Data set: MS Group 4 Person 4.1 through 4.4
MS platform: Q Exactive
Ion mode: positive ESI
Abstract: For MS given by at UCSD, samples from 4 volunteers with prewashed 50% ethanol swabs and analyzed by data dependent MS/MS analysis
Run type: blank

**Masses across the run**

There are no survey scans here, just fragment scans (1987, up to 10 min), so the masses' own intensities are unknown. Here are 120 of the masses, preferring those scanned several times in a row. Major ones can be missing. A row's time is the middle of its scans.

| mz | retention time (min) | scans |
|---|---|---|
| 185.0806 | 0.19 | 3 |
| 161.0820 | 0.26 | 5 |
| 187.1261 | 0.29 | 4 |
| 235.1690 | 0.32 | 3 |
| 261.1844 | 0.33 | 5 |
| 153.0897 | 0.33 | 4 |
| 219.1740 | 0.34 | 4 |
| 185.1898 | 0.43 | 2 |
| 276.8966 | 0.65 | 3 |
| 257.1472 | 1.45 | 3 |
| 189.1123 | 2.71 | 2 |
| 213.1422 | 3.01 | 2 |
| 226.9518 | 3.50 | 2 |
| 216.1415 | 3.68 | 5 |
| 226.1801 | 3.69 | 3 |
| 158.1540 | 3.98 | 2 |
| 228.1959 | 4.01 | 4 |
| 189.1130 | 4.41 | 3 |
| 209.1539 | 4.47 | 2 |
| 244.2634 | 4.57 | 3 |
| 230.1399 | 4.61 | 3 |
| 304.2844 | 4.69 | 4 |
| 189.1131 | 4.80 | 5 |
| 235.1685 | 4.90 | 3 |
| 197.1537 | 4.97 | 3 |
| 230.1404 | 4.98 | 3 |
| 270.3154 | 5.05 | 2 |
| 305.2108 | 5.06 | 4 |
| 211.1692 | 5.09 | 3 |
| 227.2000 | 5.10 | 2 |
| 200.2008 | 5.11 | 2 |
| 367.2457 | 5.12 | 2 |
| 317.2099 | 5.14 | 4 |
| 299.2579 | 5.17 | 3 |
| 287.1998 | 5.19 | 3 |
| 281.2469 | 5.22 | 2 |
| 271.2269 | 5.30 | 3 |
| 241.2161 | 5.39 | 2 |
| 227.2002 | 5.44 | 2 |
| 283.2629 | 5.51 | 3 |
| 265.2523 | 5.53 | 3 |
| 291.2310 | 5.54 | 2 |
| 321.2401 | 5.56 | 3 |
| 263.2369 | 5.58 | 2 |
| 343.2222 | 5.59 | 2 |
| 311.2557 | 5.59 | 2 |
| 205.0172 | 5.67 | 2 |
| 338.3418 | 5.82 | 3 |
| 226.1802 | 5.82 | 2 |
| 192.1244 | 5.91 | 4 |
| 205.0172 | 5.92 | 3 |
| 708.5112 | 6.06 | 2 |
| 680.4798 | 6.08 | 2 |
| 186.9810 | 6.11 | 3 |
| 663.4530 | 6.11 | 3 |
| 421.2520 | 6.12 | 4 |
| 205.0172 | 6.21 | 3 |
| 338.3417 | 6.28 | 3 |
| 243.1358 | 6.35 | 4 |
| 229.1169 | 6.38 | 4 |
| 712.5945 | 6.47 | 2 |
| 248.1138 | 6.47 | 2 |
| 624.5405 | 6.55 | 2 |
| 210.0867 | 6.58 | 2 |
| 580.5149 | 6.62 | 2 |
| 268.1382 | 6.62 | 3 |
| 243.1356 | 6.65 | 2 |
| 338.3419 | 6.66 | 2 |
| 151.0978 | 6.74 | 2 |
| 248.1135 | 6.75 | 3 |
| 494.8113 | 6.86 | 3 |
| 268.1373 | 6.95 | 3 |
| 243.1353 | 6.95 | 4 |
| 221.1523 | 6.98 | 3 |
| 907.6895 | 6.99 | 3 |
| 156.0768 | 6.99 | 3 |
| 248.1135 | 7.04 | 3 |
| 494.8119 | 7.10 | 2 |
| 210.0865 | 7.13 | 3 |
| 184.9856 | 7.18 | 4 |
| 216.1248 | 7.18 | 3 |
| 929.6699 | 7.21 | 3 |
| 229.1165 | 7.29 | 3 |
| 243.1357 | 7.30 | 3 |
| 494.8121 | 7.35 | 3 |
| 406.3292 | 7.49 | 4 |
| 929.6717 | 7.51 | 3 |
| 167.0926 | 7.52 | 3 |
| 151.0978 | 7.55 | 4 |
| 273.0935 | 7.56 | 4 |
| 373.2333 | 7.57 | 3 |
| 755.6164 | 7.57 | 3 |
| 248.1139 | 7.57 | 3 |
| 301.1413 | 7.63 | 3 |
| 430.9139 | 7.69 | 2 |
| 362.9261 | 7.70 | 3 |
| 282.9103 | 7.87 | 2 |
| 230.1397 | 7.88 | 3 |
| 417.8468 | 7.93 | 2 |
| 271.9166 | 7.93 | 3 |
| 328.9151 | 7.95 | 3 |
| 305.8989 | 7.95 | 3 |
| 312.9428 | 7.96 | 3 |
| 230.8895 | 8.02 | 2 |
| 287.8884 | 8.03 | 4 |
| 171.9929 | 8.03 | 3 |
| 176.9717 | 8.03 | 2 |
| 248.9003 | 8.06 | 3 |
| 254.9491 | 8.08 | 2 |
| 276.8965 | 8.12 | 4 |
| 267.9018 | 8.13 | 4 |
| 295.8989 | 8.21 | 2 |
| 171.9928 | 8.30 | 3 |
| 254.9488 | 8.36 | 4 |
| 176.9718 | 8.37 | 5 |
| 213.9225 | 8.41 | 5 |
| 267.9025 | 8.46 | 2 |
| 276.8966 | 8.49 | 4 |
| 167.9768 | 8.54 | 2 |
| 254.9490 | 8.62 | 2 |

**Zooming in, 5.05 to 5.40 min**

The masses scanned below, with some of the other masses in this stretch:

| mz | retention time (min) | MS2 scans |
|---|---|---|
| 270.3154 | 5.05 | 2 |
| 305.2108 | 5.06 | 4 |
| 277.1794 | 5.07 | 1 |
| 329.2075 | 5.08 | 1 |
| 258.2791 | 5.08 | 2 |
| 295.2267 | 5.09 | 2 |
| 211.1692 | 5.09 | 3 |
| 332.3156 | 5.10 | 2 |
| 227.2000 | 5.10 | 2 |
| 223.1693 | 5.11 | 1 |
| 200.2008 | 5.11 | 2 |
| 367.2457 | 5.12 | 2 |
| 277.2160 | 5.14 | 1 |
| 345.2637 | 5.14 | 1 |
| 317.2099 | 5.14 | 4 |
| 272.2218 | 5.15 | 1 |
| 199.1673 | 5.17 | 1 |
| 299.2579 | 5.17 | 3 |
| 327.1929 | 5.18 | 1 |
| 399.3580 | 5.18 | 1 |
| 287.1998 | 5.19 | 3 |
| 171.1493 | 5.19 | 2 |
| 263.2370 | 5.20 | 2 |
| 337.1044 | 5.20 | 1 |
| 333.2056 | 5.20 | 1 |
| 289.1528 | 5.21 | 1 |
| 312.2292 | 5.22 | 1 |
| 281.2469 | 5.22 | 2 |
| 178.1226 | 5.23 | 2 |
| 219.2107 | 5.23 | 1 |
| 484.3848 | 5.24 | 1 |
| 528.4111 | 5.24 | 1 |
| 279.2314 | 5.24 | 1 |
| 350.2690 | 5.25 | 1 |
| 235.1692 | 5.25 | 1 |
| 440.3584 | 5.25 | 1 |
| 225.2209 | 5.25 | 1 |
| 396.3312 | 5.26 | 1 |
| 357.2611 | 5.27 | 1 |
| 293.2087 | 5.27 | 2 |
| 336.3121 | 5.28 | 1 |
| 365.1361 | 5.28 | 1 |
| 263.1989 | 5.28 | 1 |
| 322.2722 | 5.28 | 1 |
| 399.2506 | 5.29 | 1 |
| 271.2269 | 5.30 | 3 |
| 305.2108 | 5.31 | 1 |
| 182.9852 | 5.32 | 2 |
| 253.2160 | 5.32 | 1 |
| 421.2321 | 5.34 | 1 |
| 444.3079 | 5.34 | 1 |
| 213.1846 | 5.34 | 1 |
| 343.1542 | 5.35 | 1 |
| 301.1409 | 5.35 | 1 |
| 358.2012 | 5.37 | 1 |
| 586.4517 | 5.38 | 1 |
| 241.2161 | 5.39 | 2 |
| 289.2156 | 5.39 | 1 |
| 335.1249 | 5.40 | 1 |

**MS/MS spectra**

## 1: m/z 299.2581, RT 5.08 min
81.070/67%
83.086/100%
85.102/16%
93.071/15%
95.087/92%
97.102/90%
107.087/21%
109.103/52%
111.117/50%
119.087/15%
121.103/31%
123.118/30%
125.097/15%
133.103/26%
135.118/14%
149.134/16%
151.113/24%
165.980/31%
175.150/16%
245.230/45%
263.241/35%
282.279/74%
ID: Ion formula C18H35O3+; adduct and structure open. This scan alone may not settle the call. (p = 0.97).
Peaks:
  151.113 C10H15O+
  149.134 C11H17+
  135.118 C10H15+
  133.103 C10H13+
  125.097 C8H13O+
  119.087 C9H11+
  111.117 C8H15+
  107.087 C8H11+
  97.102 C7H13+
  93.071 C7H9+
  85.102 C6H13+
  83.086 C6H11+
  81.070 C6H9+

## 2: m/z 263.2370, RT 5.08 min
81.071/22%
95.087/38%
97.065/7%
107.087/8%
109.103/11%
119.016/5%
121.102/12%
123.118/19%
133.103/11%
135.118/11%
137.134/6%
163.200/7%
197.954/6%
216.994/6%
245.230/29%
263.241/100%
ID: Fragments with one fitting formula: 135.118 C10H15+, 123.118 C9H15+, 97.065 C6H9O+.

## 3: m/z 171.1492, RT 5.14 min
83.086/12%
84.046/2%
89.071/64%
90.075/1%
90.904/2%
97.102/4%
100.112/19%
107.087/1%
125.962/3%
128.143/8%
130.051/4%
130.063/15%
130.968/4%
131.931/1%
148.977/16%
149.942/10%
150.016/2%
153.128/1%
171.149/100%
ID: Ion C9H19N2O+, likely [M+H]+ of C9H18N2O; structure open. (p = 0.93).
Peaks:
  171.149 precursor
  128.143 C8H18N+ loss of HNCO
  100.112 C6H14N+ loss of C3H5NO
  97.102 C7H13+ loss of C2H6N2O
  89.071 C3H9N2O+ loss of C6H10
  83.086 C6H11+ loss of C3H8N2O
Possible structures for C9H18N2O [M+H]+ (probability):
  1-Cyclohexyl-3-ethylurea, CCNC(=O)NC1CCCCC1 (0.13)
  none of these (0.87)

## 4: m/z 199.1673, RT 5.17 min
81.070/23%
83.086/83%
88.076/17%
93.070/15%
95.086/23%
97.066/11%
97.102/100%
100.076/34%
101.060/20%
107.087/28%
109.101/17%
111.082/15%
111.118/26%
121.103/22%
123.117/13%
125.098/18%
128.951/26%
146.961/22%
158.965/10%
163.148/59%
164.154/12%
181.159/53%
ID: Ion C12H23O2+, likely [M+H]+ of C12H22O2; structure open. (p = 0.81).
Peaks:
  181.159 C12H21O+ loss of H2O
  163.148 C12H19+ loss of 2 H2O
  123.117 C9H15+ loss of C3H8O2
  109.101 C8H13+ loss of C4H10O2
  101.060 C5H9O2+ loss of C7H14
  97.102 C7H13+
  95.086 C7H11+
  93.070 C7H9+
  83.086 C6H11+
  81.070 C6H9+

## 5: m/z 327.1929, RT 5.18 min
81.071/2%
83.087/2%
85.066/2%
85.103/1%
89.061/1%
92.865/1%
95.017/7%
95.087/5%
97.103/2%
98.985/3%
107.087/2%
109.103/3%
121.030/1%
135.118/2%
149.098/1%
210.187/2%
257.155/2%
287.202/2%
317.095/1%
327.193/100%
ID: Ion formula C19H28NaO3+; adduct and structure open. Another ion of the same compound would help confirm this.

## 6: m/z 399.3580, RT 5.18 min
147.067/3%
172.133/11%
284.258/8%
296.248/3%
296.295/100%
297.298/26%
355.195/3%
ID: Ion formula C23H47N2O3+; adduct and structure open.

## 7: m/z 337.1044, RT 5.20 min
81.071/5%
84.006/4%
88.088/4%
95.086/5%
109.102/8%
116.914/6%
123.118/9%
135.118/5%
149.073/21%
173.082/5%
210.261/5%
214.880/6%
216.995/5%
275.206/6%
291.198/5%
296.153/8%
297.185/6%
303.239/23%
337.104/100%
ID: Best ion formula, uncertain: C18H18NaO5+. This scan alone may not settle the call.

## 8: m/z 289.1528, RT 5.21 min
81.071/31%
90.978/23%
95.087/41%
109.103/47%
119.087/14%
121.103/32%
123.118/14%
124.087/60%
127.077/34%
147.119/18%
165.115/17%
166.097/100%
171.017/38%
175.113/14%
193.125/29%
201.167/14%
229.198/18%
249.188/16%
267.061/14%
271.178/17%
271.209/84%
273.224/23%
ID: Fragments with one fitting formula: 124.087 C6H10N3+.

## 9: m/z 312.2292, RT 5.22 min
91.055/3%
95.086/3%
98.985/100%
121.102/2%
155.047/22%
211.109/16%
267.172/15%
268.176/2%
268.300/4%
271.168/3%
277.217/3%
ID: Ion C14H35NO4P+, likely [M+NH4]+ of C14H31O4P; structure open. (p = 0.71). Likely class: Organic phosphoric acids and derivatives.
Peaks:
  267.172 C12H28O4P+ loss of C2H7N
  155.047 C4H12O4P+
  98.985 H4O4P+
Possible structures for C14H31O4P [M+NH4]+ (probability):
  dibutyl hexyl phosphate, CCCCCCOP(=O)(OCCCC)OCCCC (0.11)
  butyl ethyl octyl phosphate, CCCCCCCCOP(=O)(OCC)OCCCC (0.04)
  none of these (0.85)

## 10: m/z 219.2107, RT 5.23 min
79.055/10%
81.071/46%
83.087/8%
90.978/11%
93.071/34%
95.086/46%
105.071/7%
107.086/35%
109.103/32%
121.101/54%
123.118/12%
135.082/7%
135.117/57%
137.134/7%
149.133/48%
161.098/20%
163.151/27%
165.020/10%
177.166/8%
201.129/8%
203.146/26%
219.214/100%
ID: Precursor loses C3H6 to 177.166. Tentative formulas, best first: C16H27+ 0.77. Under C16H27+: fragment formulas: 149.133 C11H17+, 135.117 C10H15+, 123.118 C9H15+, 121.101 C9H13+, 107.086 C8H11+, 95.086 C7H11+, 83.087 C6H11+, 81.071 C6H9+, 79.055 C6H7+.

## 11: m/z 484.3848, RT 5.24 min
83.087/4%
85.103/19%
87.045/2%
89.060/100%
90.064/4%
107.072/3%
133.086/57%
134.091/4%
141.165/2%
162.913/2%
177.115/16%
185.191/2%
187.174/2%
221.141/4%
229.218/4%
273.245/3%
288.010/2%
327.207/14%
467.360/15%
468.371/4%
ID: [M+NH4]+ of C24H50O8; a weak lead is CCCCCCCCCCOCCOCCOCCOCCOCCOCCOCCO or something close to it. (p = 0.65). Likely class: Organooxygen compounds.
Peaks:
  467.360 C24H51O8+ loss of NH3
  229.218 C14H29O2+
  177.115 C11H15NO+•
  133.086 C6H13O3+
  89.060 C4H9O2+

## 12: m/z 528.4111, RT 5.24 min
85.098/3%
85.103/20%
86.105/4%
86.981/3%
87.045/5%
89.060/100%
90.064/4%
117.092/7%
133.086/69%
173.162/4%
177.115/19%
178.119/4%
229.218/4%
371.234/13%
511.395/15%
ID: Ion C26H58NO9+, likely [M+NH4]+ of C26H54O9; structure open. (p = 0.92).
Peaks:
  229.218 C14H29O2+
  177.115 C11H15NO+•
  133.086 C6H13O3+
  117.092 C6H13O2+
  89.060 C4H9O2+
  87.045 C4H7O2+
Possible structures for C26H54O9 [M+NH4]+ (probability):
  CCCCCCCCCCOCCOCCOCCOCCOCCOCCOCCOCCO (0.47)
  CC(C)CCCCCCCOCCOCCOCCOCCOCCOCCOCCOCCO (0.08)
  CCCCCC(CCC)COCCOCCOCCOCCOCCOCCOCCOCCO (0.04)
  none of these (0.41)

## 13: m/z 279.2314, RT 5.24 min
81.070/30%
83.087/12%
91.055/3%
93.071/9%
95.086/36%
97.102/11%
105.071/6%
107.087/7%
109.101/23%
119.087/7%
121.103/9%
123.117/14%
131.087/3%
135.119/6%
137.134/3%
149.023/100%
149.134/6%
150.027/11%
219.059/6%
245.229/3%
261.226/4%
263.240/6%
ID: Ion formula C18H31O2+; adduct and structure open. This scan alone may not settle the call.

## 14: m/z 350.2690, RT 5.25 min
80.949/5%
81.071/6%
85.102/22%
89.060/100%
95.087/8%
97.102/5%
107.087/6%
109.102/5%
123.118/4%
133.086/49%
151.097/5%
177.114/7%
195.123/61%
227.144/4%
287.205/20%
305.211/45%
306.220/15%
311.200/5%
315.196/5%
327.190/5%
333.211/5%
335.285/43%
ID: Ion C21H36NO3+, likely [M+NH4]+ of C21H32O3; structure open. (p = 0.76).
Peaks:
  306.220 C19H30O3+•
  123.118 C9H15+
  109.102 C8H13+
  107.087 C8H11+
  97.102 C7H13+
  85.102 C6H13+
  81.071 C6H9+

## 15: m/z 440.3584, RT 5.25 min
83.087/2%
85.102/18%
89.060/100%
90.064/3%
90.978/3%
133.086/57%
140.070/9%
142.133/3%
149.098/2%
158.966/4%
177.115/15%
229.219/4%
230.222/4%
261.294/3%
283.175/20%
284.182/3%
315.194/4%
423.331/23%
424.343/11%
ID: Ion C22H50NO7+, likely [M+NH4]+ of C22H46O7; structure open. (p = 0.92). Likely class: Organooxygen compounds. This scan alone may not settle the call.
Peaks:
  177.115 C11H15NO+•
  133.086 C6H13O3+
  89.060 C4H9O2+
  85.102 C6H13+
Possible structures for C22H46O7 [M+NH4]+ (probability):
  CCCCCCCCCCOCCOCCOCCOCCOCCOCCO (0.39)
  none of these (0.61)

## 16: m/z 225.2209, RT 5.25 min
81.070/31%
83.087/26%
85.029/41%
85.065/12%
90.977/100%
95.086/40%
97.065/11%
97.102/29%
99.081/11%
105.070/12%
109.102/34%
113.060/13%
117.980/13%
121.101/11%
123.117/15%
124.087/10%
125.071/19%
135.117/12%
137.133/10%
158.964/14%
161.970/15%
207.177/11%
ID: Ion C15H29O+, likely [M+H]+ of C15H28O; structure open.

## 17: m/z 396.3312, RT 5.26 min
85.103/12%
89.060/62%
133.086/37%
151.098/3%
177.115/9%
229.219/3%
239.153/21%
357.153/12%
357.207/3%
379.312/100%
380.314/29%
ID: Ion formula C20H46NO6+; adduct and structure open. This scan alone may not settle the call.

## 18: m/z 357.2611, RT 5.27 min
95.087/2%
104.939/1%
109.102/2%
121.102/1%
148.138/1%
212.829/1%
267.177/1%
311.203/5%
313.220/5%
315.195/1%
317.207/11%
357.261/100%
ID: Best ion formula, uncertain: C18H38NaO5+.

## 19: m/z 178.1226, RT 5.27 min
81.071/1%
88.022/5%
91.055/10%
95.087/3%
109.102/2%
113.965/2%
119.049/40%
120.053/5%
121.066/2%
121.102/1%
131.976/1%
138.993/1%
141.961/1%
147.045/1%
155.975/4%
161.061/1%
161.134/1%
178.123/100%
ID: Ion formula C11H16NO+; adduct and structure open. This scan alone may not settle the call. (p = 0.97).
Peaks:
  178.123 precursor
  121.066 C8H9O+ loss of C3H7N
  119.049 C8H7O+ loss of C3H9N
  109.102 C8H13+ loss of C3H3NO
  95.087 C7H11+ loss of C4H5NO
  91.055 C7H7+ loss of C4H9NO

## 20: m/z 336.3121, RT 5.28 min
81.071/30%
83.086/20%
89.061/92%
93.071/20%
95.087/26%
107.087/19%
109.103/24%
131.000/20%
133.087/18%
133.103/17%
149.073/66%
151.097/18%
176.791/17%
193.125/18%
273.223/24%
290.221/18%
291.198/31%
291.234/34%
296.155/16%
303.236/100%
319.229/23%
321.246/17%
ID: Best ion formula, uncertain: C18H42NO4+. This scan alone may not settle the call. Much of the strong signal is not assigned to this ion.

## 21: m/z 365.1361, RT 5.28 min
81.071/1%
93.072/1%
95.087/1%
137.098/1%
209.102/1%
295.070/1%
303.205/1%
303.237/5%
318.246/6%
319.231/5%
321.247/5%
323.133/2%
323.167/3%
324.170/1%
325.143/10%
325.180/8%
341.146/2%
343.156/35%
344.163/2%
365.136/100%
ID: Best ion formula, uncertain: C20H22NaO5+. This scan alone may not settle the call.

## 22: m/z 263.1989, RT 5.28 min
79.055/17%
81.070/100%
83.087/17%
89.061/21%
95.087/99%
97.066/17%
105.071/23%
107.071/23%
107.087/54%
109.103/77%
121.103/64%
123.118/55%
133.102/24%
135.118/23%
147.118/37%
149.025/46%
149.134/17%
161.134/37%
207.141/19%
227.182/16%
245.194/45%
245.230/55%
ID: Fragments with one fitting formula: 81.070 C6H9+.

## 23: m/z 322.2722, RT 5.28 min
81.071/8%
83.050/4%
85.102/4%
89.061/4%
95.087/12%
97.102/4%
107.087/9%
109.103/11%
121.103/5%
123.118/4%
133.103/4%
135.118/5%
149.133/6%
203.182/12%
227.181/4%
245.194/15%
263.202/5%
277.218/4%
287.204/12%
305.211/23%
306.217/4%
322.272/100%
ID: No confident match or formula.

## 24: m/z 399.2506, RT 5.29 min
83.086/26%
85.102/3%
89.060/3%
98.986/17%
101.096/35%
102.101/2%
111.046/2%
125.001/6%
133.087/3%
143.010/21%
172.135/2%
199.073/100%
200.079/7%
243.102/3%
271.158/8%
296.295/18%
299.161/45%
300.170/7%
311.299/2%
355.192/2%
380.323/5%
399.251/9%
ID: Likely Tri(butoxyethyl)phosphate, CCCCOCCOP(=O)(OCCOCCCC)OCCOCCCC (C18H39O7P, [M+H]+). This scan alone may not settle the call. (p = 0.84).
Peaks:
  399.251 precursor
  199.073 C6H16O5P+
  143.010 C2H8O5P+
  101.096 C6H13O+ (piece *CCOCCCC)
  83.086 C6H11+
Possible structures for C18H39O7P [M+H]+ (probability):
  Tri(butoxyethyl)phosphate, CCCCOCCOP(=O)(OCCOCCCC)OCCOCCCC (0.84)
  none of these (0.16)

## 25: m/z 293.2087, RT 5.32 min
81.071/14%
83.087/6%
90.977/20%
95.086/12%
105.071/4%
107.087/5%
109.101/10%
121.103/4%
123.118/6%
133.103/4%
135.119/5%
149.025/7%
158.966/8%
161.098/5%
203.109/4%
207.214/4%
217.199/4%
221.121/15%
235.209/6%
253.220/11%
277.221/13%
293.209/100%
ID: Best ion formula, uncertain: C16H30NaO3+. Another ion of the same compound would help confirm this.

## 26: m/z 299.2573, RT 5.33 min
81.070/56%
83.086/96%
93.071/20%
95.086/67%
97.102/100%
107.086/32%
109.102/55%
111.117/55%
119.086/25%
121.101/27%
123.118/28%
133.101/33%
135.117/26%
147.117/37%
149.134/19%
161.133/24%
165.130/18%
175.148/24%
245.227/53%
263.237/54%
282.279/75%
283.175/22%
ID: Ion C18H35O3+, likely [M+H]+ of C18H34O3; structure open. (p = 0.79).
Peaks:
  245.227 C18H29+ loss of 3 H2O
  161.133 C12H17+
  147.117 C11H15+
  135.117 C10H15+
  133.101 C10H13+
  121.101 C9H13+
  119.086 C9H11+
  111.117 C8H15+
  109.102 C8H13+
  107.086 C8H11+
  97.102 C7H13+
  95.086 C7H11+
  93.071 C7H9+
  83.086 C6H11+
  81.070 C6H9+
Possible structures for C18H34O3 [M+H]+ (probability):
  FA 18:1+1O, CCCCCCCCC1OC1CCCCCCCC(=O)O (0.30)
  10-Oxooctadecanoic acid, CCCCCCCCC(=O)CCCCCCCCC(=O)O (0.05)
  12-Oxooctadecanoic acid, CCCCCCC(=O)CCCCCCCCCCC(=O)O (0.04)
  none of these (0.61)

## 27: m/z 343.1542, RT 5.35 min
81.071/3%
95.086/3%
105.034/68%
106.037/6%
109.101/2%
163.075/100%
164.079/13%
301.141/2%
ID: Tentatively Di(propylene glycol) dibenzoate, CC(COCC(C)OC(=O)c1ccccc1)OC(=O)c1ccccc1 (C20H22O5, [M+H]+). (p = 0.61).
Peaks:
  163.075 C10H11O2+
  105.034 C7H5O+
Possible structures for C20H22O5 [M+H]+ (probability):
  Di(propylene glycol) dibenzoate, CC(COCC(C)OC(=O)c1ccccc1)OC(=O)c1ccccc1 (0.61)
  2-(2-benzoyloxypropoxy)propyl benzoate, CC(COC(=O)c1ccccc1)OCC(C)OC(=O)c1ccccc1 (0.11)
  3-(3-benzoyloxypropoxy)propyl benzoate, O=C(OCCCOCCCOC(=O)c1ccccc1)c1ccccc1 (0.10)
  2-(1-benzoyloxypropan-2-yloxy)propyl benzoate, CC(COC(=O)c1ccccc1)OC(C)COC(=O)c1ccccc1 (0.09)
  none of these (0.09)

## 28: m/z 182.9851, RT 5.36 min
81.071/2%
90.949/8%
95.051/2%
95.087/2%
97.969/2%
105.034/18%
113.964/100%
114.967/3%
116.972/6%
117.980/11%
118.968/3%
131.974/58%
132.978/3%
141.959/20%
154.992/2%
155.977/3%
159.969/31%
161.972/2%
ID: Reads as inorganic or metal-containing ion. (p = 0.80)

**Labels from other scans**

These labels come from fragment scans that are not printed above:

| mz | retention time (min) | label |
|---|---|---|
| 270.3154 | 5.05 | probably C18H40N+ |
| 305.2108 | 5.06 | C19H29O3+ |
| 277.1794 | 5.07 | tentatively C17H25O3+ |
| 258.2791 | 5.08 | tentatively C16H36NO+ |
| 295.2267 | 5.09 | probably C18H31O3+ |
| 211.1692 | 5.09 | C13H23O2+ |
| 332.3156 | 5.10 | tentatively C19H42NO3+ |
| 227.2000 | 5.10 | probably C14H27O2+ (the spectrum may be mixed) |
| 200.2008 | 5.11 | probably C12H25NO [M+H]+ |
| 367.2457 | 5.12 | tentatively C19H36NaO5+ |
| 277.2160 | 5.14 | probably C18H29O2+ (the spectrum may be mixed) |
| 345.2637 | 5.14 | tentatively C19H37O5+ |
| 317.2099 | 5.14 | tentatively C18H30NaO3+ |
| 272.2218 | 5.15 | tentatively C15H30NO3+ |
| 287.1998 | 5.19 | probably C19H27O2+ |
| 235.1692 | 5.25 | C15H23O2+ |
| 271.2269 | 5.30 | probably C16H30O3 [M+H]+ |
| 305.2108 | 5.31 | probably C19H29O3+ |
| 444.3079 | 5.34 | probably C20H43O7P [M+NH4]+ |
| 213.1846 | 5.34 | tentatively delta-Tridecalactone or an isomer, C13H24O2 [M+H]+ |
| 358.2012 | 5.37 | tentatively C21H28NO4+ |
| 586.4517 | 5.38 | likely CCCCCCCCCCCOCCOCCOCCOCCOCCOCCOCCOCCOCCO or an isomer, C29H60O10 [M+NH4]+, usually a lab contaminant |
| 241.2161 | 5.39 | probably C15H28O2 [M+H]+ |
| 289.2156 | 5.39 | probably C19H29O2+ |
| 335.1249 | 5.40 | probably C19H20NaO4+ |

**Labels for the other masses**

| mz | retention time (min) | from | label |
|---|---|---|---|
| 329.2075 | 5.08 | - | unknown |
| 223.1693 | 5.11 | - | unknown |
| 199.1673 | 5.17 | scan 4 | probably C12H22O2 [M+H]+ |
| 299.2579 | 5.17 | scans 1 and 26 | probably C18H34O3 [M+H]+ |
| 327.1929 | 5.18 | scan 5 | probably C19H28NaO3+ |
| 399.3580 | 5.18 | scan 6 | probably C23H47N2O3+ |
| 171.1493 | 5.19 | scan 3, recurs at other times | probably C9H18N2O [M+H]+ (perhaps background, or a peak's tail) |
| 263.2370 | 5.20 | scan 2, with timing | probably [M+H-2H2O]+ of the molecule that gives 299.2579 (C18H34O3) |
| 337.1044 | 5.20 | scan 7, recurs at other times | tentatively C18H18NaO5+ (perhaps background, or a peak's tail) |
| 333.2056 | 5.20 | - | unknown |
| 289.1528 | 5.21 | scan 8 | unknown |
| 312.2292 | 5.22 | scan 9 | probably C14H31O4P [M+NH4]+ |
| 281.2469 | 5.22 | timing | probably [M+H-H2O]+ of the molecule that gives 299.2579 (C18H34O3) |
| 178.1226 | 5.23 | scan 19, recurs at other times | probably C11H16NO+ (perhaps background, or a peak's tail) |
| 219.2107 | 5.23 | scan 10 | unknown |
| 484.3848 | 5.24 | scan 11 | tentatively CCCCCCCCCCOCCOCCOCCOCCOCCOCCOCCO or an isomer, C24H50O8 [M+NH4]+, usually a lab contaminant |
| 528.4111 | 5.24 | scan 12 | probably C26H54O9 [M+NH4]+ |
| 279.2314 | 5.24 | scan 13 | probably C18H31O2+ |
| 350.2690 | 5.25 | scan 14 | probably C21H32O3 [M+NH4]+ |
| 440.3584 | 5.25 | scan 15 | probably C22H46O7 [M+NH4]+ |
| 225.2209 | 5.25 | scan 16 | probably C15H28O [M+H]+ |
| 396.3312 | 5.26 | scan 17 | probably C20H46NO6+ |
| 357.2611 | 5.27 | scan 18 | tentatively C18H38NaO5+ |
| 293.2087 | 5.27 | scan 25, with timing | probably [M+Na]+ of the molecule that gives 271.2269 (C16H30O3) |
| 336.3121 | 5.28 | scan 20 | tentatively C18H42NO4+ (the spectrum may be mixed) |
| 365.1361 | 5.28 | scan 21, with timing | probably [M+Na]+ of the molecule that gives 343.1542 (tentatively Di(propylene glycol) dibenzoate), usually a lab contaminant |
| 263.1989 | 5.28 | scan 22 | unknown |
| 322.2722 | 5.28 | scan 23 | unknown |
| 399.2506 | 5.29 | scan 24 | likely Tri(butoxyethyl)phosphate, C18H39O7P [M+H]+, usually a lab contaminant |
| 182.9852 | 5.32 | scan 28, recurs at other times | probably an inorganic or metal-containing ion (perhaps background, or a peak's tail) |
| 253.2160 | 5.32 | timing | probably [M+H-H2O]+ of the molecule that gives 271.2269 (C16H30O3) |
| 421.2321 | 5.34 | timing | probably [M+Na]+ of the molecule that gives 399.2506 (likely Tri(butoxyethyl)phosphate), usually a lab contaminant |
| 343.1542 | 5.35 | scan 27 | tentatively Di(propylene glycol) dibenzoate, C20H22O5 [M+H]+, usually a lab contaminant |
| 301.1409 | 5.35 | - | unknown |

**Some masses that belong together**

- At 5.17 min, 3 masses probably come from one molecule, C18H34O3: 299.2579 [M+H]+, 281.2469 [M+H-H2O]+ and 263.2370 [M+H-2H2O]+.
- At 5.29 min, 2 masses probably come from one molecule, likely Tri(butoxyethyl)phosphate (C18H39O7P), usually a lab contaminant: 399.2506 [M+H]+ and 421.2321 [M+Na]+.
- At 5.30 min, 3 masses probably come from one molecule, C16H30O3: 271.2269 [M+H]+, 293.2087 [M+Na]+ and 253.2160 [M+H-H2O]+.
- At 5.35 min, 2 masses probably come from one molecule, tentatively Di(propylene glycol) dibenzoate (C20H22O5), usually a lab contaminant: 343.1542 [M+H]+ and 365.1361 [M+Na]+.